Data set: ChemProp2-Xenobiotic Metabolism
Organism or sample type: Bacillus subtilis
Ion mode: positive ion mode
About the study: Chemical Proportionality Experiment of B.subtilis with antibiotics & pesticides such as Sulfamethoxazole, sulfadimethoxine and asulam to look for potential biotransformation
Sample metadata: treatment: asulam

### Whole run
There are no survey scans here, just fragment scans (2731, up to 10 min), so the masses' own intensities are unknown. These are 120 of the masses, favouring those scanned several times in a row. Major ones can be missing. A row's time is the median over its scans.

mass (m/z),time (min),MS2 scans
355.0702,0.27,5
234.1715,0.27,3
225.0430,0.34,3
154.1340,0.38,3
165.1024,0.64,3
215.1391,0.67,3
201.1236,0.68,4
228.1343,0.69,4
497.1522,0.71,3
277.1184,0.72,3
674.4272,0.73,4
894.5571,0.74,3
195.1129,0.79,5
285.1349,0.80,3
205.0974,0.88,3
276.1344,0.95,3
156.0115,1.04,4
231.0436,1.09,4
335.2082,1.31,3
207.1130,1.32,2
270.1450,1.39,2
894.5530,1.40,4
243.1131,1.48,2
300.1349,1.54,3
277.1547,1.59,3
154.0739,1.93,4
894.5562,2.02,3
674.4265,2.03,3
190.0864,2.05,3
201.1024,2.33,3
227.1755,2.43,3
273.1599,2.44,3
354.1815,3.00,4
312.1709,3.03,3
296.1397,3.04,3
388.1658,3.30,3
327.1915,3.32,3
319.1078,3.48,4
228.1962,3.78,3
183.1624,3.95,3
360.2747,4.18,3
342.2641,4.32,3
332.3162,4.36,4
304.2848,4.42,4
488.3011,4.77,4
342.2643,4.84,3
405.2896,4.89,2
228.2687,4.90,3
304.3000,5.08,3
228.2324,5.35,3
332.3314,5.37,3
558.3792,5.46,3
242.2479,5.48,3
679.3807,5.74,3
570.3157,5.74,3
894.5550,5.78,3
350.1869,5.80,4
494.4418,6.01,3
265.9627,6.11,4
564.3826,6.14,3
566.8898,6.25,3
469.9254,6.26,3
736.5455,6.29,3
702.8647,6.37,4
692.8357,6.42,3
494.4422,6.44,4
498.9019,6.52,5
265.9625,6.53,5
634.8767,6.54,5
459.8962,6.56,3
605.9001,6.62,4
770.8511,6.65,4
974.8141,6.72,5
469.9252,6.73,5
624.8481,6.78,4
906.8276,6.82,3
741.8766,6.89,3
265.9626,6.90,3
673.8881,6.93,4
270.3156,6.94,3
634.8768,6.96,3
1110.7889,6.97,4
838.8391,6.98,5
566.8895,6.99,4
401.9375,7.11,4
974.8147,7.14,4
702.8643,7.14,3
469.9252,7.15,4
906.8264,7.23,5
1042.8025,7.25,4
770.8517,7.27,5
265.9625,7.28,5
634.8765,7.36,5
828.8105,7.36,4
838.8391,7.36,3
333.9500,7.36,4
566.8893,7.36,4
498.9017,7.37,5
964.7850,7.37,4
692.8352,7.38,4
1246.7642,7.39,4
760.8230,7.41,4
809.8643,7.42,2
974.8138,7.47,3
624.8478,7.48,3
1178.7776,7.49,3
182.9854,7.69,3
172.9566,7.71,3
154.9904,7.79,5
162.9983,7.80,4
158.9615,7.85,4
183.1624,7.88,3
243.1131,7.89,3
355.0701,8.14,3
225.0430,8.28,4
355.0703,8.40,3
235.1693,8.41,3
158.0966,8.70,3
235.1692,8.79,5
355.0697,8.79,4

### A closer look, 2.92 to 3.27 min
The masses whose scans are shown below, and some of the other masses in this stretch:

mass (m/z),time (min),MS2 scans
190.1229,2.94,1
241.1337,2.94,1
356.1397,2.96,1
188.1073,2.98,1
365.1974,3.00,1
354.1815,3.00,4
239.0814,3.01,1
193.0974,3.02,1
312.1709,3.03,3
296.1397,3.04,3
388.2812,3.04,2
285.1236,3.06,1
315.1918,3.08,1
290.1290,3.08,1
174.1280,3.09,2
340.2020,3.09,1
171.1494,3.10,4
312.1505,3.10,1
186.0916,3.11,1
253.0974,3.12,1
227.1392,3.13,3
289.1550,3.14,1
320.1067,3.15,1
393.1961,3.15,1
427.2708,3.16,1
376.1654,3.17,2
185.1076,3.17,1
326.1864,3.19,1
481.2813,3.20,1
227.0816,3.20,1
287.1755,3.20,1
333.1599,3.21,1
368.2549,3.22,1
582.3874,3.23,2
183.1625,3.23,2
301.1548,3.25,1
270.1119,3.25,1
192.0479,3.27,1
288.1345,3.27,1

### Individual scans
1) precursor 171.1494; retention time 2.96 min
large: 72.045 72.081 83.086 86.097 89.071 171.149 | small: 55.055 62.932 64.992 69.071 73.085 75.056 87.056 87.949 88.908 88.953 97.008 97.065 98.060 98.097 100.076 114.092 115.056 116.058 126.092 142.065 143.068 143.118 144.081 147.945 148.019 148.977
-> C9H19N2O+; most likely C9H18N2O as [M+H]+. No structure assigned.
Annotated peaks: m/z 171.149 C9H19N2O+ precursor; m/z 143.118 C7H15N2O+ loss of C2H4; m/z 126.092 C7H12NO+ loss of C2H7N; m/z 114.092 C6H12NO+ loss of C3H7N; m/z 98.097 C6H12N+ loss of C3H7NO; m/z 97.065 C6H9O+ loss of C3H10N2; m/z 89.071 C3H9N2O+ loss of C6H10; m/z 86.097 C5H12N+ loss of C4H7NO; m/z 83.086 C6H11+ loss of C3H8N2O; m/z 75.056 C2H7N2O+ loss of C7H12; m/z 72.081 C4H10N+ loss of C5H9NO; m/z 72.045 C3H6NO+ loss of C6H13N; m/z 69.071 C5H9+ loss of C4H10N2O; m/z 55.055 C4H7+ loss of C5H12N2O
Possible structures for C9H18N2O [M+H]+ (probability): 3-Cyclohexyl-1,1-dimethylurea, CN(C)C(=O)NC1CCCCC1, p=23%; none of these, p=77%

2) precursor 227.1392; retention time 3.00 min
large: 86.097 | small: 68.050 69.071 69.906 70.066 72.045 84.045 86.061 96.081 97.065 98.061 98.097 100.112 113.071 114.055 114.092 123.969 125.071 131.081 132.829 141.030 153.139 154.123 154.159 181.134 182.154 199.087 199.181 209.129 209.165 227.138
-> C11H19N2O3+; most likely C11H18N2O3 as [M+H]+. No structure assigned. Likely class: Carboxylic acids and derivatives.
Annotated peaks: m/z 227.138 C11H19N2O3+ precursor; m/z 181.134 C10H17N2O+ loss of CH2O2; m/z 114.092 C6H12NO+ loss of C5H7NO2; m/z 114.055 C5H8NO2+ loss of C6H11NO; m/z 100.112 C6H14N+ loss of C5H5NO3; m/z 86.097 C5H12N+ loss of C6H7NO3; m/z 86.061 C4H8NO+ loss of C7H11NO2; m/z 70.066 C4H8N+ loss of C7H11NO3; m/z 69.071 C5H9+ loss of C6H10N2O3
Possible structures for C11H18N2O3 [M+H]+ (probability): cyclo(L-Leu-L-4-Hyp), CC(C)CC1NC(=O)C2CC(O)CN2C1=O, p=15%; CC(C)CC1NC(=O)C2C(O)CCN2C1=O, p=11%; CCC(C)C1NC(=O)C2CC(O)CN2C1=O, p=6%; CCC(C)C1NC(=O)C2C(O)CCN2C1=O, p=4%; CC(C)CC1N=C(O)C2CCC(O)N2C1=O, p=3%; none of these, p=61%

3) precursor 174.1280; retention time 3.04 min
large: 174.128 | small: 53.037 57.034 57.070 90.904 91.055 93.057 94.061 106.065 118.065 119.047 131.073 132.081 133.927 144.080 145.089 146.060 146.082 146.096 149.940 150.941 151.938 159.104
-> Likely 2,2,4-Trimethyl-1,2-dihydroquinoline, CC1=CC(C)(C)Nc2ccccc21 or a close isomer (C12H15N, [M+H]+).
Annotated peaks: m/z 174.128 C12H16N+ precursor; m/z 159.104 C11H13N+•; m/z 146.096 C10H12N+ loss of C2H4; m/z 145.089 C10H11N+•; m/z 144.080 C10H10N+ loss of C2H6; m/z 132.081 C9H10N+ loss of C3H6; m/z 131.073 C9H9N+•; m/z 118.065 C8H8N+ loss of C4H8; m/z 106.065 C7H8N+ loss of C5H8; m/z 93.057 C6H7N+•; m/z 91.055 C7H7+ loss of C5H9N; m/z 57.070 C4H9+ loss of C8H7N
Possible structures for C12H15N [M+H]+ (probability): 2,2,4-Trimethyl-1,2-dihydroquinoline, CC1=CC(C)(C)Nc2ccccc21, p=36%; none of these, p=64%

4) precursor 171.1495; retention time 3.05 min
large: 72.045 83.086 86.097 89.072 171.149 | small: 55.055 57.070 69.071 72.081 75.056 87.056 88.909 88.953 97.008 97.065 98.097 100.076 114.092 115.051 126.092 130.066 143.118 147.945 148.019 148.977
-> C9H19N2O+; most likely C9H18N2O as [M+H]+. No structure assigned.
Annotated peaks: m/z 171.149 C9H19N2O+ precursor; m/z 143.118 C7H15N2O+ loss of C2H4; m/z 126.092 C7H12NO+ loss of C2H7N; m/z 114.092 C6H12NO+ loss of C3H7N; m/z 98.097 C6H12N+ loss of C3H7NO; m/z 97.065 C6H9O+ loss of C3H10N2; m/z 89.072 C3H9N2O+ loss of C6H10; m/z 86.097 C5H12N+ loss of C4H7NO; m/z 83.086 C6H11+ loss of C3H8N2O; m/z 75.056 C2H7N2O+ loss of C7H12; m/z 72.081 C4H10N+ loss of C5H9NO; m/z 72.045 C3H6NO+ loss of C6H13N; m/z 69.071 C5H9+ loss of C4H10N2O; m/z 55.055 C4H7+ loss of C5H12N2O
Possible structures for C9H18N2O [M+H]+ (probability): 3-Cyclohexyl-1,1-dimethylurea, CN(C)C(=O)NC1CCCCC1, p=23%; none of these, p=77%

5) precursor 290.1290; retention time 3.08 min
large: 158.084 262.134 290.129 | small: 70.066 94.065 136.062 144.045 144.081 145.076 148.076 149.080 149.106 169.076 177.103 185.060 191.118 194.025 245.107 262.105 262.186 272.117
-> Best ion formula, uncertain: C18H16N3O+.
Annotated peaks: m/z 290.129 C18H16N3O+ precursor; m/z 262.134 C17H16N3+ loss of CO; m/z 245.107 C17H13N2+ loss of CH3NO; m/z 169.076 C11H9N2+ loss of C7H7NO; m/z 158.084 C10H10N2+•; m/z 148.076 C9H10NO+ loss of C9H6N2; m/z 145.076 C9H9N2+ loss of C9H7NO; m/z 144.081 C10H10N+ loss of C8H6N2O; m/z 144.045 C9H6NO+ loss of C9H10N2; m/z 94.065 C6H8N+ loss of C12H8N2O; m/z 70.066 C4H8N+

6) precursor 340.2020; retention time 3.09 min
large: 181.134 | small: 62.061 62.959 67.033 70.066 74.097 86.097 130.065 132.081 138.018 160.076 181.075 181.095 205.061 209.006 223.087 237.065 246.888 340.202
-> Best ion formula, uncertain: C20H26N3O2+.
Annotated peaks: m/z 340.202 C20H26N3O2+ precursor; m/z 223.087 C14H11N2O+ loss of C6H15NO; m/z 181.134 C10H17N2O+ loss of C10H9NO; m/z 160.076 C10H10NO+ loss of C10H16N2O; m/z 130.065 C9H8N+; m/z 74.097 C4H12N+; m/z 70.066 C4H8N+

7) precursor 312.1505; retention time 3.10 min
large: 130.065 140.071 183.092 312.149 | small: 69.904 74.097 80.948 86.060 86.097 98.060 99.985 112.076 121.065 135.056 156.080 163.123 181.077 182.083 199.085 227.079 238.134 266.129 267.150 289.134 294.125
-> Small ions: 130.065 C9H8N+, 112.076 C6H10NO+, 98.060 C5H8NO+, 86.060 C4H8NO+, 74.097 C4H12N+. Often a marker: 130.065 (indole methylene); isomers are possible.

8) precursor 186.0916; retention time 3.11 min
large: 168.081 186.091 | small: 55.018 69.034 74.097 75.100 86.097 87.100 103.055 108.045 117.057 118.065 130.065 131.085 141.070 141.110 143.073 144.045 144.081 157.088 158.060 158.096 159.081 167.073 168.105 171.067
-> C12H12NO+; most likely C12H11NO as [M+H]+. No structure assigned.
Annotated peaks: m/z 186.091 C12H12NO+ precursor; m/z 168.081 C12H10N+ loss of H2O; m/z 158.096 C11H12N+ loss of CO; m/z 158.060 C10H8NO+ loss of C2H4; m/z 144.081 C10H10N+ loss of C2H2O; m/z 144.045 C9H6NO+ loss of C3H6; m/z 143.073 C10H9N+•; m/z 130.065 C9H8N+ loss of C3H4O; m/z 69.034 C4H5O+ loss of C8H7N; m/z 55.018 C3H3O+ loss of C9H9N
Possible structures for C12H11NO [M+H]+ (probability): N-(2-ethynylphenyl)but-2-enamide, C#Cc1ccccc1NC(=O)C=CC, p=5%; 1-(1H-indol-3-yl)but-2-en-1-one, CC=CC(=O)c1c[nH]c2ccccc12, p=5%; none of these, p=90%

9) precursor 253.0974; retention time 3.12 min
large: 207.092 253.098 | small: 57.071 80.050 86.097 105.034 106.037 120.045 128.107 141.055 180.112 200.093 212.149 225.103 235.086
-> C15H13N2O2+; most likely C15H12N2O2 as [M+H]+. No structure assigned.
Annotated peaks: m/z 253.098 C15H13N2O2+ precursor; m/z 225.103 C14H13N2O+ loss of CO; m/z 207.092 C14H11N2+ loss of CH2O2; m/z 105.034 C7H5O+ loss of C8H8N2O; m/z 80.050 C5H6N+ loss of C10H7NO2
Possible structures for C15H12N2O2 [M+H]+ (probability): 4-[(1-methylpyrrol-2-yl)methylidene]isoquinoline-1,3-dione, Cn1cccc1C=C1C(=O)NC(=O)c2ccccc21, p=10%; phenytoin, O=C1NC(=O)C(c2ccccc2)(c2ccccc2)N1, p=3%; none of these, p=87%

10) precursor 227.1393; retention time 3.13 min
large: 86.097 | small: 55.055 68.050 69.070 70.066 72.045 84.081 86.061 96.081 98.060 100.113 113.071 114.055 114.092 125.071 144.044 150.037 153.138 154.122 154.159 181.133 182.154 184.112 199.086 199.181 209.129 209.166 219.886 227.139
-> C11H19N2O3+; most likely C11H18N2O3 as [M+H]+. No structure assigned. Likely class: Carboxylic acids and derivatives.
Annotated peaks: m/z 227.139 C11H19N2O3+ precursor; m/z 181.133 C10H17N2O+ loss of CH2O2; m/z 114.092 C6H12NO+ loss of C5H7NO2; m/z 114.055 C5H8NO2+ loss of C6H11NO; m/z 100.113 C6H14N+ loss of C5H5NO3; m/z 86.097 C5H12N+ loss of C6H7NO3; m/z 86.061 C4H8NO+ loss of C7H11NO2; m/z 70.066 C4H8N+ loss of C7H11NO3
Possible structures for C11H18N2O3 [M+H]+ (probability): cyclo(L-Leu-L-4-Hyp), CC(C)CC1NC(=O)C2CC(O)CN2C1=O, p=15%; CC(C)CC1NC(=O)C2C(O)CCN2C1=O, p=11%; CCC(C)C1NC(=O)C2CC(O)CN2C1=O, p=6%; CCC(C)C1NC(=O)C2C(O)CCN2C1=O, p=4%; CC(C)CC1N=C(O)C2CCC(O)N2C1=O, p=3%; none of these, p=61%

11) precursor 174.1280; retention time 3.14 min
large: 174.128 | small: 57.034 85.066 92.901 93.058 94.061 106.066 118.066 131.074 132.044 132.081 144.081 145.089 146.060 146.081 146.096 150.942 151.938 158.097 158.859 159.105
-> Likely 2,2,4-Trimethyl-1,2-dihydroquinoline, CC1=CC(C)(C)Nc2ccccc21 or a close isomer (C12H15N, [M+H]+).
Annotated peaks: m/z 174.128 C12H16N+ precursor; m/z 159.105 C11H13N+•; m/z 158.097 C11H12N+ loss of CH4; m/z 145.089 C10H11N+•; m/z 144.081 C10H10N+ loss of C2H6; m/z 132.081 C9H10N+ loss of C3H6; m/z 118.066 C8H8N+ loss of C4H8; m/z 106.066 C7H8N+ loss of C5H8; m/z 93.058 C6H7N+•
Possible structures for C12H15N [M+H]+ (probability): 2,2,4-Trimethyl-1,2-dihydroquinoline, CC1=CC(C)(C)Nc2ccccc21, p=37%; none of these, p=63%

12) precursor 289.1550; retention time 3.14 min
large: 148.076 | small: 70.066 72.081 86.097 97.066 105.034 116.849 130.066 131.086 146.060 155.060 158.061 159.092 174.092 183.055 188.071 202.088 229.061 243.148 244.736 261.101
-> C16H21N2O3+; most likely C16H20N2O3 as [M+H]+. No structure assigned.
Annotated peaks: m/z 188.071 C11H10NO2+ loss of C5H11NO; m/z 174.092 C11H12NO+ loss of C5H9NO2; m/z 159.092 C10H11N2+ loss of C6H10O3; m/z 148.076 C9H10NO+ loss of C7H11NO2; m/z 131.086 C10H11+ loss of C6H10N2O3; m/z 130.066 C9H8N+ loss of C7H13NO3; m/z 105.034 C7H5O+ loss of C9H16N2O2; m/z 86.097 C5H12N+
Possible structures for C16H20N2O3 [M+H]+ (probability): Indole-3-acetyl-L-leucine, CC(C)CC(NC(=O)Cc1c[nH]c2ccccc12)C(=O)O, p=6%; Indole-3-acetyl-L-isoleucine, CCC(C)C(NC(=O)Cc1c[nH]c2ccccc12)C(=O)O, p=5%; none of these, p=89%

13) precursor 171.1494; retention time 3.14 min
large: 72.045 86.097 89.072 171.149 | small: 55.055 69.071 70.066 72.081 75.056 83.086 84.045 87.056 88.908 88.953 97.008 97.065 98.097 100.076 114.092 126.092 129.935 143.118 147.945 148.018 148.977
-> C9H19N2O+; most likely C9H18N2O as [M+H]+. No structure assigned.
Annotated peaks: m/z 171.149 C9H19N2O+ precursor; m/z 143.118 C7H15N2O+ loss of C2H4; m/z 126.092 C7H12NO+ loss of C2H7N; m/z 114.092 C6H12NO+ loss of C3H7N; m/z 100.076 C5H10NO+ loss of C4H9N; m/z 98.097 C6H12N+ loss of C3H7NO; m/z 97.065 C6H9O+ loss of C3H10N2; m/z 89.072 C3H9N2O+ loss of C6H10; m/z 86.097 C5H12N+ loss of C4H7NO; m/z 83.086 C6H11+ loss of C3H8N2O; m/z 75.056 C2H7N2O+ loss of C7H12; m/z 72.081 C4H10N+ loss of C5H9NO; m/z 72.045 C3H6NO+ loss of C6H13N; m/z 69.071 C5H9+ loss of C4H10N2O; m/z 55.055 C4H7+ loss of C5H12N2O
Possible structures for C9H18N2O [M+H]+ (probability): 3-Cyclohexyl-1,1-dimethylurea, CN(C)C(=O)NC1CCCCC1, p=23%; none of these, p=77%

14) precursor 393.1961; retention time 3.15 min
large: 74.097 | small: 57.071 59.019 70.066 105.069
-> Candidate ion formulas, none certain: C27H25N2O+ 0.52. If right, neutral C27H24N2O, [M+H]+. Under C27H25N2O+: assigned ions: 74.097 C4H12N+, 70.066 C4H8N+, 57.071 C4H9+.

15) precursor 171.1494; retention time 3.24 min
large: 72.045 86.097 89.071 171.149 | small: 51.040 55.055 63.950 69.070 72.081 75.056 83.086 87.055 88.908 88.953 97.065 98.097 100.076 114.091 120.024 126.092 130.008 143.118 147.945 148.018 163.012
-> C9H19N2O+; most likely C9H18N2O as [M+H]+. No structure assigned.
Annotated peaks: m/z 171.149 C9H19N2O+ precursor; m/z 143.118 C7H15N2O+ loss of C2H4; m/z 126.092 C7H12NO+ loss of C2H7N; m/z 114.091 C6H12NO+ loss of C3H7N; m/z 98.097 C6H12N+ loss of C3H7NO; m/z 97.065 C6H9O+ loss of C3H10N2; m/z 89.071 C3H9N2O+ loss of C6H10; m/z 86.097 C5H12N+ loss of C4H7NO; m/z 83.086 C6H11+ loss of C3H8N2O; m/z 75.056 C2H7N2O+ loss of C7H12; m/z 72.081 C4H10N+ loss of C5H9NO; m/z 72.045 C3H6NO+ loss of C6H13N; m/z 69.070 C5H9+ loss of C4H10N2O; m/z 55.055 C4H7+ loss of C5H12N2O
Possible structures for C9H18N2O [M+H]+ (probability): 3-Cyclohexyl-1,1-dimethylurea, CN(C)C(=O)NC1CCCCC1, p=23%; none of these, p=77%

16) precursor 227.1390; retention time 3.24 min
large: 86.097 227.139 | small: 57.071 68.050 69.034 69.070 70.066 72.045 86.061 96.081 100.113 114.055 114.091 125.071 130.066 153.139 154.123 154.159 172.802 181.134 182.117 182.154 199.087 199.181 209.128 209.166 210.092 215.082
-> C11H19N2O3+; most likely C11H18N2O3 as [M+H]+. No structure assigned. Likely class: Carboxylic acids and derivatives.
Annotated peaks: m/z 227.139 C11H19N2O3+ precursor; m/z 181.134 C10H17N2O+ loss of CH2O2; m/z 114.091 C6H12NO+ loss of C5H7NO2; m/z 114.055 C5H8NO2+ loss of C6H11NO; m/z 100.113 C6H14N+ loss of C5H5NO3; m/z 86.097 C5H12N+ loss of C6H7NO3; m/z 86.061 C4H8NO+ loss of C7H11NO2; m/z 70.066 C4H8N+ loss of C7H11NO3; m/z 69.070 C5H9+ loss of C6H10N2O3
Possible structures for C11H18N2O3 [M+H]+ (probability): cyclo(L-Leu-L-4-Hyp), CC(C)CC1NC(=O)C2CC(O)CN2C1=O, p=15%; CC(C)CC1NC(=O)C2C(O)CCN2C1=O, p=11%; CCC(C)C1NC(=O)C2CC(O)CN2C1=O, p=6%; CCC(C)C1NC(=O)C2C(O)CCN2C1=O, p=4%; CC(C)CC1N=C(O)C2CCC(O)N2C1=O, p=3%; none of these, p=61%

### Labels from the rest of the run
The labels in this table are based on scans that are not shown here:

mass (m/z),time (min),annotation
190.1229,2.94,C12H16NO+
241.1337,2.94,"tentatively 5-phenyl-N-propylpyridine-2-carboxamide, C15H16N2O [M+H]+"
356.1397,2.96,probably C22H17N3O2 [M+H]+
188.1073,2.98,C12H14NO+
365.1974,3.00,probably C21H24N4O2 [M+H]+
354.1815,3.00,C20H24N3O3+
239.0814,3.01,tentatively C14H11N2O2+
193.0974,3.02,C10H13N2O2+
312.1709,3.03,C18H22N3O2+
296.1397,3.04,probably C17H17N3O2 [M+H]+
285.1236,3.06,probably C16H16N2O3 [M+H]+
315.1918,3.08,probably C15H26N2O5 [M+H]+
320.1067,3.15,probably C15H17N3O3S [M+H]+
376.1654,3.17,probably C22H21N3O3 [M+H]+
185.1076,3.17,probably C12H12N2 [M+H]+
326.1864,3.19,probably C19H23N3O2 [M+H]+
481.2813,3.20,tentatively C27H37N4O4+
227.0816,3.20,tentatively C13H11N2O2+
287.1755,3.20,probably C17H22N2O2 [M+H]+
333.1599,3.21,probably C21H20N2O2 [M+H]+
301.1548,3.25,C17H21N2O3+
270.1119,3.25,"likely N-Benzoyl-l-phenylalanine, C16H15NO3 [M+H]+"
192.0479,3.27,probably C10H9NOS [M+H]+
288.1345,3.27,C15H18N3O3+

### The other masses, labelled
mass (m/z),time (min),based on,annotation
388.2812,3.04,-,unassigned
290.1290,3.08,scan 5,tentatively C18H16N3O+
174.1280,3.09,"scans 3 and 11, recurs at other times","likely 2,2,4-Trimethyl-1,2-dihydroquinoline or an isomer, C12H15N [M+H]+, usually a lab contaminant (perhaps background, or a peak's tail)"
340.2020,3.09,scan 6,tentatively C20H26N3O2+
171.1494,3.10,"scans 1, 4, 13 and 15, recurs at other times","probably C9H18N2O [M+H]+ (perhaps background, or a peak's tail)"
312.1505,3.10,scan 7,unassigned
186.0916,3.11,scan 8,probably C12H11NO [M+H]+
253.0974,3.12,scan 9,probably C15H12N2O2 [M+H]+
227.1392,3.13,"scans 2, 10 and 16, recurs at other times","probably C11H18N2O3 [M+H]+ (perhaps background, or a peak's tail)"
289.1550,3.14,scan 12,probably C16H20N2O3 [M+H]+
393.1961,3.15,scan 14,unassigned
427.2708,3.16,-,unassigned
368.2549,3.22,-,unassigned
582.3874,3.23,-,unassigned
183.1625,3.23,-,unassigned